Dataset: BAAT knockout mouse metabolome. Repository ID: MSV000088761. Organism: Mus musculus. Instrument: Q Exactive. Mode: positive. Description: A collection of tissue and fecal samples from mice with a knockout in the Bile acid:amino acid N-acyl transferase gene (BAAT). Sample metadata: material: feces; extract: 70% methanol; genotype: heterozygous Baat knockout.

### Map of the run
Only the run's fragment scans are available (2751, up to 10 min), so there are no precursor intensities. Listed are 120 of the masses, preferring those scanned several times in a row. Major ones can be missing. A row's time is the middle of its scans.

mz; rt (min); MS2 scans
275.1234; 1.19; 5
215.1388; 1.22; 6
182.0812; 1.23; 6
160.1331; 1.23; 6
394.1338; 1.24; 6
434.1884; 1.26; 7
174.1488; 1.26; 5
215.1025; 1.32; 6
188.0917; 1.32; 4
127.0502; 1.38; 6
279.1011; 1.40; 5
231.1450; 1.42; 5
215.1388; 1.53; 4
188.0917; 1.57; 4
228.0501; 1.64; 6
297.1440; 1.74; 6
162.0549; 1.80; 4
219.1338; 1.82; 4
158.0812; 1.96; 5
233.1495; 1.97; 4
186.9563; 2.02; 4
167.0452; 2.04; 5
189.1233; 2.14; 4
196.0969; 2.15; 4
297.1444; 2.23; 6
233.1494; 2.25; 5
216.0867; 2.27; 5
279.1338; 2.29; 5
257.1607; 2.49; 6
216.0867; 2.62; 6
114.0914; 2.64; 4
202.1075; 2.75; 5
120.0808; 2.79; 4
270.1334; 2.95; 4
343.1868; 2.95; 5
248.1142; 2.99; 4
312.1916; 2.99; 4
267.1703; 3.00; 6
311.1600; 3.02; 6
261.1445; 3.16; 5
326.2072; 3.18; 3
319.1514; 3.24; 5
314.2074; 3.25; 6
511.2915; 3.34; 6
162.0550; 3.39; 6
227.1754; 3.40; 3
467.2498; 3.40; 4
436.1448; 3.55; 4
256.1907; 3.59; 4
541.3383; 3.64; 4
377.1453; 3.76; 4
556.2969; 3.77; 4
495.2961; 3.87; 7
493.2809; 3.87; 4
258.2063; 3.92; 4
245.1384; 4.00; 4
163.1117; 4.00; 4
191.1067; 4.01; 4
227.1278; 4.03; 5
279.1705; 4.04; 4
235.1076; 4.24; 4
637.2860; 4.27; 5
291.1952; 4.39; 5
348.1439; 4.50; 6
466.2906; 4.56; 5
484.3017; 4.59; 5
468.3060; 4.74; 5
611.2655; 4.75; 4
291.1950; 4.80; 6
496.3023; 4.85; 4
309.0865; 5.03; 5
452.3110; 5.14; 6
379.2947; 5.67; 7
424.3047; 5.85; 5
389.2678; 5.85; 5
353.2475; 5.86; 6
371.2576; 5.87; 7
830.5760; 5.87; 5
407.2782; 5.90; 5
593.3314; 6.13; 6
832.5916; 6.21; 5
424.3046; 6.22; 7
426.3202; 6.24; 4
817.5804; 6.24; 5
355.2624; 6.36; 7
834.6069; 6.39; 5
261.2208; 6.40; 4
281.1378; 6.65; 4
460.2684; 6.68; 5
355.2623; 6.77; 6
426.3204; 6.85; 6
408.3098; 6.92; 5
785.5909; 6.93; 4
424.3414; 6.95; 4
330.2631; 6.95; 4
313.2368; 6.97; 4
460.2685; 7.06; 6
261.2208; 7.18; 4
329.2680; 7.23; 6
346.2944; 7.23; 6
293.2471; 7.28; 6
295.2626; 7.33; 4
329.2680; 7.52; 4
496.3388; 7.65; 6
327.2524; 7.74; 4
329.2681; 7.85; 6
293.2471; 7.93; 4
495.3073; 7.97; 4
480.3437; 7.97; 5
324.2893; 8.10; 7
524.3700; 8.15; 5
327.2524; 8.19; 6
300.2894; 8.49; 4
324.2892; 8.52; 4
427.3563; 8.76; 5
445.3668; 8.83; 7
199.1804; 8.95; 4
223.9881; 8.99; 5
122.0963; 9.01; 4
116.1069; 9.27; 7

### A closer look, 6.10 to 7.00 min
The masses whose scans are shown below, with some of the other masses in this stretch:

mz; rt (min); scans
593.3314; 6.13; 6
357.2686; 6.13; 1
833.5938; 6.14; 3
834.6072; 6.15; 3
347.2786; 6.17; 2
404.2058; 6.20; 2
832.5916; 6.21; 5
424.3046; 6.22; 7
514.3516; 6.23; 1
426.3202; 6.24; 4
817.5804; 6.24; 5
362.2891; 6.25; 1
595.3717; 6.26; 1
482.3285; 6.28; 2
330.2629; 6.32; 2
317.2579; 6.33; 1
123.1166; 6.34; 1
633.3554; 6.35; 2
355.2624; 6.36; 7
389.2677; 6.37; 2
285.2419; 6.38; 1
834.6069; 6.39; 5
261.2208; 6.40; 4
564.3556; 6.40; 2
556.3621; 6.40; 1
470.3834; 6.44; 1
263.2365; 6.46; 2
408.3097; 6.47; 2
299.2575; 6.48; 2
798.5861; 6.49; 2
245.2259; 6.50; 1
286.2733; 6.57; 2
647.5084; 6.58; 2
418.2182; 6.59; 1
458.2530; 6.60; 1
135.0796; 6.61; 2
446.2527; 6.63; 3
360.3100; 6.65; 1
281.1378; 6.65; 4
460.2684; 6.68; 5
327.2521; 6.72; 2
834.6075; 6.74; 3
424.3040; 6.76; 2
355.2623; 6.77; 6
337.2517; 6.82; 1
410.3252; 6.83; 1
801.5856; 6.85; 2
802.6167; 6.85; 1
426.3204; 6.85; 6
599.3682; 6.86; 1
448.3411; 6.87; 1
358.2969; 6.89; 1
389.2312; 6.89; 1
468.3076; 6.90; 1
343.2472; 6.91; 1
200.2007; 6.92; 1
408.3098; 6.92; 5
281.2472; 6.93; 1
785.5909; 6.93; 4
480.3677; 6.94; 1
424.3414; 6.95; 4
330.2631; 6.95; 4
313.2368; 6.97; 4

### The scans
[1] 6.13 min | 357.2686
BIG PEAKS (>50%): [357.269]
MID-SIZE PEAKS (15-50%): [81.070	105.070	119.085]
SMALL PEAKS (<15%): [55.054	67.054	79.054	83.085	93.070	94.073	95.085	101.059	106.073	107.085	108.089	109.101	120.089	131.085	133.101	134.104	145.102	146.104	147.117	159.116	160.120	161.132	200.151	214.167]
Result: Low-mass fragments fit 147.117 C11H15+, 145.102 C11H13+, 133.101 C10H13+, 131.085 C10H11+, 119.085 C9H11+, 109.101 C8H13+, 107.085 C8H11+, 105.070 C8H9+, 101.059 C5H9O2+, 95.085 C7H11+, 93.070 C7H9+, 83.085 C6H11+, 81.070 C6H9+, 79.054 C6H7+, 67.054 C5H7+, 55.054 C4H7+.

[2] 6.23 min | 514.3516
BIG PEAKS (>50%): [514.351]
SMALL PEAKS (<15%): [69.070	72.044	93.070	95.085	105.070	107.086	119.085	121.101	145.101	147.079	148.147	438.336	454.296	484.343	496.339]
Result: The ion is C31H48NO5+.
Peak assignments: 514.351 C31H48NO5+ (precursor); 496.339 C31H46NO4+ (loss of H2O); 484.343 C30H46NO4+ (loss of CH2O); 454.296 C28H40NO4+ (loss of C3H8O); 438.336 C29H44NO2+ (loss of C2H4O3); 147.079 C10H11O+; 145.101 C11H13+; 121.101 C9H13+; 119.085 C9H11+; 107.086 C8H11+; 105.070 C8H9+; 95.085 C7H11+; 93.070 C7H9+; 72.044 C3H6NO+; 69.070 C5H9+

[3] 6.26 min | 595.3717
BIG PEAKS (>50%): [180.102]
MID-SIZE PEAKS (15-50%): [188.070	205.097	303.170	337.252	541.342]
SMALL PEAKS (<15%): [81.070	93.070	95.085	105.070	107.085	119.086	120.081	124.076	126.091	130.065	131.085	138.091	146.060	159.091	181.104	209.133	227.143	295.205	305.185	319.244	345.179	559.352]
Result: Likely Trp-CA, CC(CCC(=O)NC(Cc1c[nH]c2ccccc12)C(=O)O)C1CCC2C3C(O)CC4CC(O)CCC4(C)C3CC(O)C12C or a close isomer (C35H50N2O6, [M+H]+).
Peak assignments: 559.352 C35H47N2O4+ (loss of 2 H2O); 541.342 C35H45N2O3+ (loss of 3 H2O); 337.252 C24H33O+; 303.170 C17H23N2O3+; 295.205 C21H27O+; 209.133 C16H17+; 205.097 C11H13N2O2+; 188.070 C11H10NO2+; 180.102 C10H14NO2+; 159.091 C10H11N2+; 146.060 C9H8NO+; 138.091 C8H12NO+; 130.065 C9H8N+; 124.076 C7H10NO+; 107.085 C8H11+; 81.070 C6H9+
Candidates for C35H50N2O6 [M+H]+, with the chance of each: 0.21 Trp-CA, CC(CCC(=O)NC(Cc1c[nH]c2ccccc12)C(=O)O)C1CCC2C3C(O)CC4CC(O)CCC4(C)C3CC(O)C12C; 0.79 other

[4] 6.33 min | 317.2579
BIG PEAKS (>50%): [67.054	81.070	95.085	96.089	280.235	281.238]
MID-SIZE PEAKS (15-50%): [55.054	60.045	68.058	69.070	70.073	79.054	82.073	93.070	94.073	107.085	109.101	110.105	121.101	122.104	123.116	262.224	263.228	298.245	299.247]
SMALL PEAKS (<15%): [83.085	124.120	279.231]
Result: Neutral losses: H2O to 299.247, 2 H2O to 281.238, 3 H2O to 263.228. Low-mass fragments fit 123.116 C9H15+, 121.101 C9H13+, 109.101 C8H13+, 107.085 C8H11+, 95.085 C7H11+, 93.070 C7H9+, 83.085 C6H11+, 81.070 C6H9+, 79.054 C6H7+, 69.070 C5H9+, 67.054 C5H7+, 60.045 C2H6NO+, 55.054 C4H7+.

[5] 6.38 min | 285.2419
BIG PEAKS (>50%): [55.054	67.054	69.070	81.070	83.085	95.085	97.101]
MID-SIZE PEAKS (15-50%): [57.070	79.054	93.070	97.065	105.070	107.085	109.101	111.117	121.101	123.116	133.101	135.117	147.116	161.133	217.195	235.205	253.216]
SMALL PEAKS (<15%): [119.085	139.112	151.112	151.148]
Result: The ion is C17H33O3+. Possibly formed in the source.
Peak assignments: 253.216 C16H29O2+ (loss of CH4O); 235.205 C16H27O+; 217.195 C16H25+; 151.148 C11H19+ (loss of C6H14O3); 151.112 C10H15O+; 147.116 C11H15+; 139.112 C9H15O+ (loss of C8H18O2); 135.117 C10H15+; 133.101 C10H13+; 123.116 C9H15+ (loss of C8H18O3); 121.101 C9H13+; 119.085 C9H11+; 111.117 C8H15+ (loss of C9H18O3); 109.101 C8H13+ (loss of C9H20O3); 107.085 C8H11+; 105.070 C8H9+; 97.101 C7H13+ (loss of C10H20O3); 97.065 C6H9O+ (loss of C11H24O2); 95.085 C7H11+ (loss of C10H22O3); 93.070 C7H9+; 83.085 C6H11+; 81.070 C6H9+; 79.054 C6H7+; 69.070 C5H9+; 67.054 C5H7+; 57.070 C4H9+; 55.054 C4H7+

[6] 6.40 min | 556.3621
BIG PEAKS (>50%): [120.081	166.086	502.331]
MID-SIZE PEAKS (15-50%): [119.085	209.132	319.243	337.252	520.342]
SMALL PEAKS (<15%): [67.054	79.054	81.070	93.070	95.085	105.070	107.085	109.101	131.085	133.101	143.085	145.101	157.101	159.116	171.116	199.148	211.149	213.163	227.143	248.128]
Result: Phe-CA, C33H49NO6, [M+H]+, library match (level 2). SMILES CC(CCC(=O)NC(Cc1ccccc1)C(=O)O)C1CCC2C3C(O)CC4CC(O)CCC4(C)C3CC(O)C12C The spectrum does not separate it from Phe-gMCA (CC(CCC(=O)NC(Cc1ccccc1)C(=O)O)C1CCC2C3C(O)C(O)C4CC(O)CCC4(C)C3CCC12C).
Peak assignments: 520.342 C33H46NO4+ (loss of 2 H2O); 502.331 C33H44NO3+ (loss of 3 H2O); 337.252 C24H33O+; 319.243 C24H31+; 248.128 C14H18NO3+; 227.143 C16H19O+; 213.163 C16H21+; 211.149 C16H19+; 209.132 C16H17+; 199.148 C15H19+; 171.116 C13H15+; 166.086 C9H12NO2+; 159.116 C12H15+; 157.101 C12H13+; 145.101 C11H13+; 143.085 C11H11+; 133.101 C10H13+; 131.085 C10H11+; 120.081 C8H10N+; 119.085 C9H11+; 109.101 C8H13+; 107.085 C8H11+; 105.070 C8H9+; 95.085 C7H11+; 93.070 C7H9+; 81.070 C6H9+

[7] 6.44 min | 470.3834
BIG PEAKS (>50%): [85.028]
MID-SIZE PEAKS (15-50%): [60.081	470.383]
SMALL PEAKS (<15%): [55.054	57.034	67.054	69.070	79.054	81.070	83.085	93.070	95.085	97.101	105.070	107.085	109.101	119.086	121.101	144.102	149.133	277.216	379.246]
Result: Fragments are those of a acylcarnitine. Mass fits CAR 20:1;O, C27H51NO5, as [M+H]+.
Peak assignments: 470.383 C27H52NO5+ (precursor); 144.102 C7H14NO2+; 121.101 C9H13+; 107.085 C8H11+; 95.085 C7H11+; 93.070 C7H9+; 85.028 C4H5O2+; 83.085 C6H11+; 81.070 C6H9+; 69.070 C5H9+; 67.054 C5H7+; 60.081 C3H10N+; 55.054 C4H7+

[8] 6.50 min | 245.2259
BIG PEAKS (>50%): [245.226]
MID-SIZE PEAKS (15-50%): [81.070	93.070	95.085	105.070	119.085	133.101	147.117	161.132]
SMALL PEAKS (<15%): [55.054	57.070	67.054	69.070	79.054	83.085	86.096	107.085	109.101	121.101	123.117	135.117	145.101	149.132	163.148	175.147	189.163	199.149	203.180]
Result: Precursor ion composition C18H29+; no structure assigned.
Peak assignments: 245.226 C18H29+ (precursor); 203.180 C15H23+ (loss of C3H6); 189.163 C14H21+ (loss of C4H8); 175.147 C13H19+ (loss of C5H10); 163.148 C12H19+ (loss of C6H10); 161.132 C12H17+ (loss of C6H12); 149.132 C11H17+ (loss of C7H12); 147.117 C11H15+ (loss of C7H14); 145.101 C11H13+ (loss of C7H16); 135.117 C10H15+ (loss of C8H14); 133.101 C10H13+ (loss of C8H16); 123.117 C9H15+ (loss of C9H14); 121.101 C9H13+ (loss of C9H16); 119.085 C9H11+ (loss of C9H18); 109.101 C8H13+ (loss of C10H16); 107.085 C8H11+ (loss of C10H18); 105.070 C8H9+ (loss of C10H20); 95.085 C7H11+ (loss of C11H18); 93.070 C7H9+ (loss of C11H20); 83.085 C6H11+ (loss of C12H18); 81.070 C6H9+ (loss of C12H20); 79.054 C6H7+ (loss of C12H22); 69.070 C5H9+ (loss of C13H20); 67.054 C5H7+ (loss of C13H22); 57.070 C4H9+ (loss of C14H20); 55.054 C4H7+ (loss of C14H22)

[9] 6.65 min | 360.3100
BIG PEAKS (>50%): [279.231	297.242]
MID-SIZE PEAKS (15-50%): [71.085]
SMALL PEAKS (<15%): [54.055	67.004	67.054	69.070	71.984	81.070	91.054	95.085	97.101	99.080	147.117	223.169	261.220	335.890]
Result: Ion C20H42NO4+, likely [M+NH4]+ of C20H38O4; structure open.
Peak assignments: 297.242 C18H33O3+; 279.231 C18H31O2+; 147.117 C11H15+; 99.080 C6H11O+; 97.101 C7H13+; 95.085 C7H11+; 91.054 C7H7+; 81.070 C6H9+; 71.085 C5H11+; 69.070 C5H9+; 67.054 C5H7+

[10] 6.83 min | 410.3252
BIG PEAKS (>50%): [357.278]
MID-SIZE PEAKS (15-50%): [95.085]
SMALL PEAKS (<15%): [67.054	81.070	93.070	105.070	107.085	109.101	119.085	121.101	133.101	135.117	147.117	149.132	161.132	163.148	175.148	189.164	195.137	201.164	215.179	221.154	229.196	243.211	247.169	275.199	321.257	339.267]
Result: [M+NH4]+ of ChenoDeoxyCholic acid (C24H40O4); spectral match. CC(CCC(=O)O)C1CCC2C3C(O)CC4CC(O)CCC4(C)C3CCC12C Could also be Deoxycholic acid (CC(CCC(=O)O)C1CCC2C3CCC4CC(O)CCC4(C)C3CC(O)C12C).
Peak assignments: 357.278 C24H37O2+ (loss of 2 H2O + NH3); 339.267 C24H35O+; 321.257 C24H33+; 221.154 C14H21O2+ (loss of C10H23NO2); 215.179 C16H23+; 201.164 C15H21+; 195.137 C12H19O2+; 189.164 C14H21+; 175.148 C13H19+; 163.148 C12H19+; 161.132 C12H17+; 149.132 C11H17+; 147.117 C11H15+; 135.117 C10H15+; 133.101 C10H13+; 121.101 C9H13+; 119.085 C9H11+; 109.101 C8H13+; 107.085 C8H11+; 105.070 C8H9+; 95.085 C7H11+; 93.070 C7H9+; 81.070 C6H9+; 67.054 C5H7+

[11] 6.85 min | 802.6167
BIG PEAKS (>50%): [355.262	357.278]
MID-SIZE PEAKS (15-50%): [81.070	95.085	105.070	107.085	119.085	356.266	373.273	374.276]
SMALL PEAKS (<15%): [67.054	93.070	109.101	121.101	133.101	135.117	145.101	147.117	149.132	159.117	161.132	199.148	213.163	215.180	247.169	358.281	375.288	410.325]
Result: Elutes with scan 10, and together they fit one molecule, C24H40O4, as [M+NH4]+ there and [2M+NH4]+ here. So this ion is probably C48H84NO8+.
Peak assignments: 410.325 C24H44NO4+; 375.288 C24H39O3+; 373.273 C24H37O3+; 357.278 C24H37O2+; 355.262 C24H35O2+; 247.169 C16H23O2+; 215.180 C16H23+; 213.163 C16H21+; 199.148 C15H19+; 161.132 C12H17+; 159.117 C12H15+; 149.132 C11H17+; 147.117 C11H15+; 145.101 C11H13+; 135.117 C10H15+; 133.101 C10H13+; 121.101 C9H13+; 119.085 C9H11+; 109.101 C8H13+; 107.085 C8H11+; 105.070 C8H9+; 95.085 C7H11+; 93.070 C7H9+; 81.070 C6H9+; 67.054 C5H7+

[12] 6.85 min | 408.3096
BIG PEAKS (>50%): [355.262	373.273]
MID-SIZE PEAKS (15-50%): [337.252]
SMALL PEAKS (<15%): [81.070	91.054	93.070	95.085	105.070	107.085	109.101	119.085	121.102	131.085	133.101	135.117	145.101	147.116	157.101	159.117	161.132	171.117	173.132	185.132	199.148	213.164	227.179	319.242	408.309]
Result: The ion is C24H42NO4+.
Peak assignments: 408.309 C24H42NO4+ (precursor); 373.273 C24H37O3+ (loss of H2O + NH3); 355.262 C24H35O2+ (loss of 2 H2O + NH3); 337.252 C24H33O+; 319.242 C24H31+; 213.164 C16H21+; 199.148 C15H19+; 185.132 C14H17+; 173.132 C13H17+; 171.117 C13H15+; 161.132 C12H17+; 159.117 C12H15+; 157.101 C12H13+; 147.116 C11H15+; 145.101 C11H13+; 135.117 C10H15+; 133.101 C10H13+; 131.085 C10H11+; 121.102 C9H13+; 119.085 C9H11+; 109.101 C8H13+; 107.085 C8H11+; 105.070 C8H9+; 95.085 C7H11+; 93.070 C7H9+; 91.054 C7H7+; 81.070 C6H9+
Candidates for C24H38O4 [M+NH4]+, with the chance of each: 0.37 Apocholic acid, CC(CCC(=O)O)C1CCC2=C3CCC4CC(O)CCC4(C)C3CC(O)C21C; 0.07 7alpha-hydroxy-3-oxo-5beta-cholan-24-oate, CC(CCC(=O)O)C1CCC2C3C(O)CC4CC(=O)CCC4(C)C3CCC12C; 0.56 other

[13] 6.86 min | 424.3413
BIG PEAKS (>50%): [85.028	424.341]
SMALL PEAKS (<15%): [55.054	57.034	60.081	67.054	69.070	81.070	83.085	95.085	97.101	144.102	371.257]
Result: The ion is C25H46NO4+. Likely class: Fatty Acyls.
Peak assignments: 424.341 C25H46NO4+ (precursor); 85.028 C4H5O2+; 81.070 C6H9+; 69.070 C5H9+; 60.081 C3H10N+; 55.054 C4H7+

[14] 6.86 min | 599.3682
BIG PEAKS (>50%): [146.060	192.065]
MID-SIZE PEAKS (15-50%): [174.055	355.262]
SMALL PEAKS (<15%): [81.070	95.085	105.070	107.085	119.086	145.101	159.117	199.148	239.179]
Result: Ion C34H51N2O7+, likely [M+NH4]+ of C34H47NO7; structure open.
Peak assignments: 355.262 C24H35O2+; 192.065 C10H10NO3+; 174.055 C10H8NO2+; 146.060 C9H8NO+
Candidates for C34H47NO7 [M+NH4]+, with the chance of each: 0.15 CC(CCC(=O)O)C1CCC2C3C(O)CC4CC(OC(=O)CC5C(=O)Nc6ccccc65)CCC4(C)C3CC(O)C12C (in silico); 0.85 other

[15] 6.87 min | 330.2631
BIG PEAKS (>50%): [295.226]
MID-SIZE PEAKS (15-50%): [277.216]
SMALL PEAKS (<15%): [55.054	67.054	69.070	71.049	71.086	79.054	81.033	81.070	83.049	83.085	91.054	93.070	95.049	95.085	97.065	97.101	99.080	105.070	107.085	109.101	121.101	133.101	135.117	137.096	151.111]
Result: The ion is C18H36NO4+.
Peak assignments: 295.226 C18H31O3+ (loss of H2O + NH3); 277.216 C18H29O2+ (loss of 2 H2O + NH3); 151.111 C10H15O+; 121.101 C9H13+; 109.101 C8H13+; 107.085 C8H11+; 99.080 C6H11O+; 95.085 C7H11+; 95.049 C6H7O+; 93.070 C7H9+; 81.070 C6H9+; 79.054 C6H7+; 71.086 C5H11+; 69.070 C5H9+; 67.054 C5H7+; 55.054 C4H7+

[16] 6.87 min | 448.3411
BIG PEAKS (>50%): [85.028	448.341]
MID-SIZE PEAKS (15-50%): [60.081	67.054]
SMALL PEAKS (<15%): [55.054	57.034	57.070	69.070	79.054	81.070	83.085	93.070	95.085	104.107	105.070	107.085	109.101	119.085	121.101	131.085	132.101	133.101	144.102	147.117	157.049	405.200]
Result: CAR 20:4, C27H45NO4, [M+H]+ (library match).
Peak assignments: 448.341 C27H46NO4+ (precursor); 157.049 C7H9O4+; 147.117 C11H15+; 144.102 C7H14NO2+; 133.101 C10H13+; 131.085 C10H11+; 121.101 C9H13+; 119.085 C9H11+; 109.101 C8H13+; 107.085 C8H11+; 105.070 C8H9+; 95.085 C7H11+; 93.070 C7H9+; 85.028 C4H5O2+; 83.085 C6H11+; 81.070 C6H9+; 79.054 C6H7+; 69.070 C5H9+; 67.054 C5H7+; 60.081 C3H10N+; 57.070 C4H9+; 57.034 C3H5O+; 55.054 C4H7+

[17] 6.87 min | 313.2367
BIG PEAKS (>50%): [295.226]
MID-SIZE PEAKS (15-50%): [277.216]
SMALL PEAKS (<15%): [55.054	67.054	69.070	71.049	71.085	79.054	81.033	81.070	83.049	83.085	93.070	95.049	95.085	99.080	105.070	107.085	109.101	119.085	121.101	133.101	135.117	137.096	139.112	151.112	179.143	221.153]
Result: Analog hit: FA 18:2;O3 | [M+H-H2O]+ | delta +2.0157 | +H2. 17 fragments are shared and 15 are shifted. That gives C18H33O4+. The formula is firmer than the structure.
Peak assignments: 295.226 C18H31O3+ (loss of H2O); 277.216 C18H29O2+ (loss of 2 H2O); 179.143 C12H19O+ (loss of C6H14O3); 151.112 C10H15O+ (loss of C8H18O3); 139.112 C9H15O+ (loss of C9H18O3); 137.096 C9H13O+ (loss of C9H20O3); 135.117 C10H15+ (loss of C8H18O4); 133.101 C10H13+; 121.101 C9H13+ (loss of C9H20O4); 119.085 C9H11+; 109.101 C8H13+; 107.085 C8H11+; 105.070 C8H9+; 99.080 C6H11O+; 95.085 C7H11+; 95.049 C6H7O+; 93.070 C7H9+; 83.085 C6H11+; 83.049 C5H7O+; 81.070 C6H9+; 79.054 C6H7+; 71.085 C5H11+; 69.070 C5H9+; 67.054 C5H7+; 55.054 C4H7+

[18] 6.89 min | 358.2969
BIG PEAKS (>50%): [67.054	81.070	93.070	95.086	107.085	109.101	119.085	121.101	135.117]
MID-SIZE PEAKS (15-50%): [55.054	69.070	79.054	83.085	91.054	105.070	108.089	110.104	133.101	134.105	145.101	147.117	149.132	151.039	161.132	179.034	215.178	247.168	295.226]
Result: Low-mass fragments fit 149.132 C11H17+, 147.117 C11H15+, 145.101 C11H13+, 135.117 C10H15+, 133.101 C10H13+, 121.101 C9H13+, 119.085 C9H11+, 109.101 C8H13+, 107.085 C8H11+, 105.070 C8H9+, 95.086 C7H11+, 93.070 C7H9+, 91.054 C7H7+, 83.085 C6H11+, 81.070 C6H9+, 79.054 C6H7+, 69.070 C5H9+, 67.054 C5H7+, 55.054 C4H7+.

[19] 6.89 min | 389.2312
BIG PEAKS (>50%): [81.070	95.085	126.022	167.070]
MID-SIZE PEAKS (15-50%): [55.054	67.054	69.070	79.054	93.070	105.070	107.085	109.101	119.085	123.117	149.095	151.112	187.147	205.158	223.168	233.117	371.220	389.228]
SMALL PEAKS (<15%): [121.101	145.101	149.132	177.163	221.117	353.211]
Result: The ion is C23H33O5+.
Peak assignments: 389.228 C23H33O5+ (precursor); 353.211 C23H29O3+ (loss of 2 H2O); 233.117 C14H17O3+ (loss of C9H16O2); 223.168 C14H23O2+ (loss of C9H10O3); 221.117 C13H17O3+ (loss of C10H16O2); 205.158 C14H21O+ (loss of C9H12O4); 187.147 C14H19+; 177.163 C13H21+; 167.070 C9H11O3+; 151.112 C10H15O+; 149.132 C11H17+; 149.095 C10H13O+; 145.101 C11H13+; 123.117 C9H15+; 121.101 C9H13+; 119.085 C9H11+; 109.101 C8H13+; 107.085 C8H11+; 105.070 C8H9+; 95.085 C7H11+; 93.070 C7H9+; 81.070 C6H9+; 79.054 C6H7+; 69.070 C5H9+; 67.054 C5H7+; 55.054 C4H7+

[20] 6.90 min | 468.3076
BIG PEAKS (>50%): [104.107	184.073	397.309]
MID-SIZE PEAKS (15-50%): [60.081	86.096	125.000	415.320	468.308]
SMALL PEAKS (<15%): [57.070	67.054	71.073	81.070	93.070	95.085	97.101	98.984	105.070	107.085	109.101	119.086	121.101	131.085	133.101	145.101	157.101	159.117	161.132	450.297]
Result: Fragments are those of a lysophosphatidylcholine. Mass fits LPC 14:0, C22H46NO7P, as [M+H]+. The spectrum gives chain length, not branching or attachment site.
Peak assignments: 468.308 C22H47NO7P+ (precursor); 450.297 C22H45NO6P+ (loss of H2O); 397.309 C20H46O5P+ (loss of C2HNO2); 184.073 C5H15NO4P+; 161.132 C12H17+; 159.117 C12H15+; 157.101 C12H13+; 145.101 C11H13+; 133.101 C10H13+; 131.085 C10H11+; 125.000 C2H6O4P+; 121.101 C9H13+; 119.086 C9H11+; 109.101 C8H13+; 107.085 C8H11+; 105.070 C8H9+; 104.107 C5H14NO+; 98.984 H4O4P+; 97.101 C7H13+; 95.085 C7H11+; 93.070 C7H9+; 86.096 C5H12N+; 81.070 C6H9+; 67.054 C5H7+; 60.081 C3H10N+; 57.070 C4H9+

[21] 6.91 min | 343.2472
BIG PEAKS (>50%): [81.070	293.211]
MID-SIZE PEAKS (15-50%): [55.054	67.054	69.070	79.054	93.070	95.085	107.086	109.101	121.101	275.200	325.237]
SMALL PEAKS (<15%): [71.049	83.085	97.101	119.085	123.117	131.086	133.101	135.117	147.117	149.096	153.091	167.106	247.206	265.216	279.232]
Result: Ion C19H35O5+, likely [M+H]+ of C19H34O5; structure open.
Peak assignments: 325.237 C19H33O4+ (loss of H2O); 293.211 C18H29O3+; 279.232 C18H31O2+ (loss of CH2O2 + H2O); 275.200 C18H27O2+; 265.216 C17H29O2+ (loss of C2H6O3); 247.206 C17H27O+; 167.106 C10H15O2+ (loss of C9H20O3); 153.091 C9H13O2+ (loss of C10H22O3); 149.096 C10H13O+; 147.117 C11H15+; 135.117 C10H15+; 133.101 C10H13+; 131.086 C10H11+; 123.117 C9H15+; 121.101 C9H13+; 119.085 C9H11+; 109.101 C8H13+; 107.086 C8H11+; 97.101 C7H13+; 95.085 C7H11+; 93.070 C7H9+; 83.085 C6H11+; 81.070 C6H9+; 79.054 C6H7+; 71.049 C4H7O+; 69.070 C5H9+; 67.054 C5H7+; 55.054 C4H7+
Candidates for C19H34O5 [M+H]+, with the chance of each: 0.09 13-Hydroxy-9-methoxy-10-oxo-11-octadecenoic acid, CCCCCC(O)C=CC(=O)C(CCCCCCCC(=O)O)OC; 0.91 other

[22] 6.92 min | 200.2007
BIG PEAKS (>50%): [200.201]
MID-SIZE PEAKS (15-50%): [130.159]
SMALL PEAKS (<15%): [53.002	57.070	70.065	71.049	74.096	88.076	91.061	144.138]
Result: Ion C12H26NO+, likely [M+H]+ of C12H25NO; structure open.
Peak assignments: 200.201 C12H26NO+ (precursor); 144.138 C8H18NO+ (loss of C4H8); 130.159 C8H20N+ (loss of C4H6O); 88.076 C4H10NO+ (loss of C8H16); 74.096 C4H12N+ (loss of C8H14O); 71.049 C4H7O+ (loss of C8H19N); 70.065 C4H8N+ (loss of C8H18O); 57.070 C4H9+ (loss of C8H17NO)
Candidates for C12H25NO [M+H]+, with the chance of each: 0.47 N,N-dibutylbutanamide, CCCCN(CCCC)C(=O)CCC; 0.53 other

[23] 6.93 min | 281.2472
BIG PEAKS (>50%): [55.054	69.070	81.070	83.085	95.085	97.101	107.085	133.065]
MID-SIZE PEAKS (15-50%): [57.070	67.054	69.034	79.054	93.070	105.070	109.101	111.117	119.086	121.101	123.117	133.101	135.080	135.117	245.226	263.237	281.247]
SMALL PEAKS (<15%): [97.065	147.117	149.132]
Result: Tentative: FA 18:2 (C18H32O2, [M+H]+).
Peak assignments: 281.247 C18H33O2+ (precursor); 263.237 C18H31O+ (loss of H2O); 245.226 C18H29+ (loss of 2 H2O); 149.132 C11H17+ (loss of C7H16O2); 147.117 C11H15+; 135.117 C10H15+ (loss of C8H18O2); 133.101 C10H13+; 123.117 C9H15+ (loss of C9H18O2); 121.101 C9H13+ (loss of C9H20O2); 119.086 C9H11+; 111.117 C8H15+ (loss of C10H18O2); 109.101 C8H13+ (loss of C10H20O2); 107.085 C8H11+ (loss of C10H22O2); 105.070 C8H9+; 97.101 C7H13+ (loss of C11H20O2); 97.065 C6H9O+ (loss of C12H24O); 95.085 C7H11+ (loss of C11H22O2); 93.070 C7H9+ (loss of C11H24O2); 83.085 C6H11+ (loss of C12H22O2); 81.070 C6H9+; 79.054 C6H7+; 69.070 C5H9+; 67.054 C5H7+; 57.070 C4H9+; 55.054 C4H7+

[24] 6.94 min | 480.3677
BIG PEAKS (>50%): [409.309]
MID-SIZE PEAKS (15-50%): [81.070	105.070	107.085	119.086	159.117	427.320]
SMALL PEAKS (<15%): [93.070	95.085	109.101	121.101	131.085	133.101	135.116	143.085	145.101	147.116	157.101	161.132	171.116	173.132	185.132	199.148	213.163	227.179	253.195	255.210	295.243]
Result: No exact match. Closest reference: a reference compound, CCC1C(O)C2C(CC(O)C3(C)C(C(C)CC(C)C(=O)O)CCC23)C2(C)CCC(O)CC12 ([M+NH4]+ 468.3684), shifted by +12.0000 (+C). 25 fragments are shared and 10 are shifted. So [M+NH4]+ of C28H46O5. Treat the relationship as a lead only.
Peak assignments: 427.320 C28H43O3+ (loss of 2 H2O + NH3); 409.309 C28H41O2+; 253.195 C19H25+; 227.179 C17H23+; 213.163 C16H21+; 199.148 C15H19+; 185.132 C14H17+; 173.132 C13H17+; 171.116 C13H15+; 161.132 C12H17+; 159.117 C12H15+; 157.101 C12H13+; 147.116 C11H15+; 145.101 C11H13+; 143.085 C11H11+; 135.116 C10H15+; 133.101 C10H13+; 131.085 C10H11+; 121.101 C9H13+; 119.086 C9H11+; 109.101 C8H13+; 107.085 C8H11+; 105.070 C8H9+; 95.085 C7H11+; 93.070 C7H9+; 81.070 C6H9+

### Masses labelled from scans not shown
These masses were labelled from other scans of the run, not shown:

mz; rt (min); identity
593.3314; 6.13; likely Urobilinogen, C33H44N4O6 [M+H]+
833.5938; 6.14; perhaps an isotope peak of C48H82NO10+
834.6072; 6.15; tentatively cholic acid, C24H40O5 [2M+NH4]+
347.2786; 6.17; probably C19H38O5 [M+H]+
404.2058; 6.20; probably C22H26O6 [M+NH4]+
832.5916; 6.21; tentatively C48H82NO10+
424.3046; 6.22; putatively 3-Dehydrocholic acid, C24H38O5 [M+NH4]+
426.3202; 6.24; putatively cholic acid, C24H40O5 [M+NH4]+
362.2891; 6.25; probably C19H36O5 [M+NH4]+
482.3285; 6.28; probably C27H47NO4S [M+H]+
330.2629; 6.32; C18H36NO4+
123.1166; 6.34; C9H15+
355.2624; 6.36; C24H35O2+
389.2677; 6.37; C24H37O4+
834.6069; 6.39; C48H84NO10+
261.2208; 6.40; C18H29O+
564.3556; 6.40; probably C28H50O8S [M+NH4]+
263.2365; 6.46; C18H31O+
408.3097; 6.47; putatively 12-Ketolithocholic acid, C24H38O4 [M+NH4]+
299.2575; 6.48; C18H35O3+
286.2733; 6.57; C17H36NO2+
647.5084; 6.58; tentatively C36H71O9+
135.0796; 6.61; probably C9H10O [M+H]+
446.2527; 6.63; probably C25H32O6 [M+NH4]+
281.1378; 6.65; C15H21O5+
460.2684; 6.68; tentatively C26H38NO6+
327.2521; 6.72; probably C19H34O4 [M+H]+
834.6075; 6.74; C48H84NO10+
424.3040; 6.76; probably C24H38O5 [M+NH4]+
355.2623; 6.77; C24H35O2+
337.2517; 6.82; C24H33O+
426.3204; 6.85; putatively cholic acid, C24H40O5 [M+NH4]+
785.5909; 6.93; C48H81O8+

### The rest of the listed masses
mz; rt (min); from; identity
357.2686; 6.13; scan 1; unassigned
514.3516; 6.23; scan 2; C31H48NO5+
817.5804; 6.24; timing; probably [2M+H]+ of the molecule that gives 426.3202 (putatively cholic acid)
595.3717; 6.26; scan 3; likely Trp-CA or an isomer, C35H50N2O6 [M+H]+
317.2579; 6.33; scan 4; unassigned
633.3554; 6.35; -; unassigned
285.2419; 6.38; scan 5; C17H33O3+
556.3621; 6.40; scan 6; putatively Phe-CA or an isomer, C33H49NO6 [M+H]+
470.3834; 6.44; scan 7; CAR 20:1;O, C27H51NO5 [M+H]+
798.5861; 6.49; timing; probably [2M+NH4]+ of the molecule that gives 408.3097 (putatively 12-Ketolithocholic acid)
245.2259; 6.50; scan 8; C18H29+
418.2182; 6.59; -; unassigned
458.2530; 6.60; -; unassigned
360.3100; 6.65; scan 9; probably C20H38O4 [M+NH4]+
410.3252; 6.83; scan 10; putatively ChenoDeoxyCholic acid or an isomer, C24H40O4 [M+NH4]+
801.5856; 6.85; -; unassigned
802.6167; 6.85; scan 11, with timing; probably [2M+NH4]+ of the molecule that gives 410.3252 (putatively ChenoDeoxyCholic acid or an isomer)
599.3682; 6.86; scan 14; probably C34H47NO7 [M+NH4]+
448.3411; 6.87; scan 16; putatively CAR 20:4, C27H45NO4 [M+H]+
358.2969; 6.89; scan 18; unassigned
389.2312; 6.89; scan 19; C23H33O5+
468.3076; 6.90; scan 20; LPC 14:0, C22H46NO7P [M+H]+
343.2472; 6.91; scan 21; probably C19H34O5 [M+H]+
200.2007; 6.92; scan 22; probably C12H25NO [M+H]+
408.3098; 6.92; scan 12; C24H42NO4+
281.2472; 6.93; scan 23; tentatively FA 18:2 or an isomer, C18H32O2 [M+H]+
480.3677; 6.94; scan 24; probably C28H46O5 [M+NH4]+
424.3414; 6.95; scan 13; C25H46NO4+
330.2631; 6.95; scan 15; C18H36NO4+
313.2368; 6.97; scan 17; C18H33O4+

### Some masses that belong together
- At 6.24 min, 2 masses probably come from one molecule, putatively cholic acid (C24H40O5): 426.3202 [M+NH4]+ and 817.5804 [2M+H]+.
- At 6.47 min, 2 masses probably come from one molecule, putatively 12-Ketolithocholic acid (C24H38O4): 408.3097 [M+NH4]+ and 798.5861 [2M+NH4]+.
- At 6.83 min, 2 masses probably come from one molecule, putatively ChenoDeoxyCholic acid or an isomer (C24H40O4): 410.3252 [M+NH4]+ and 802.6167 [2M+NH4]+.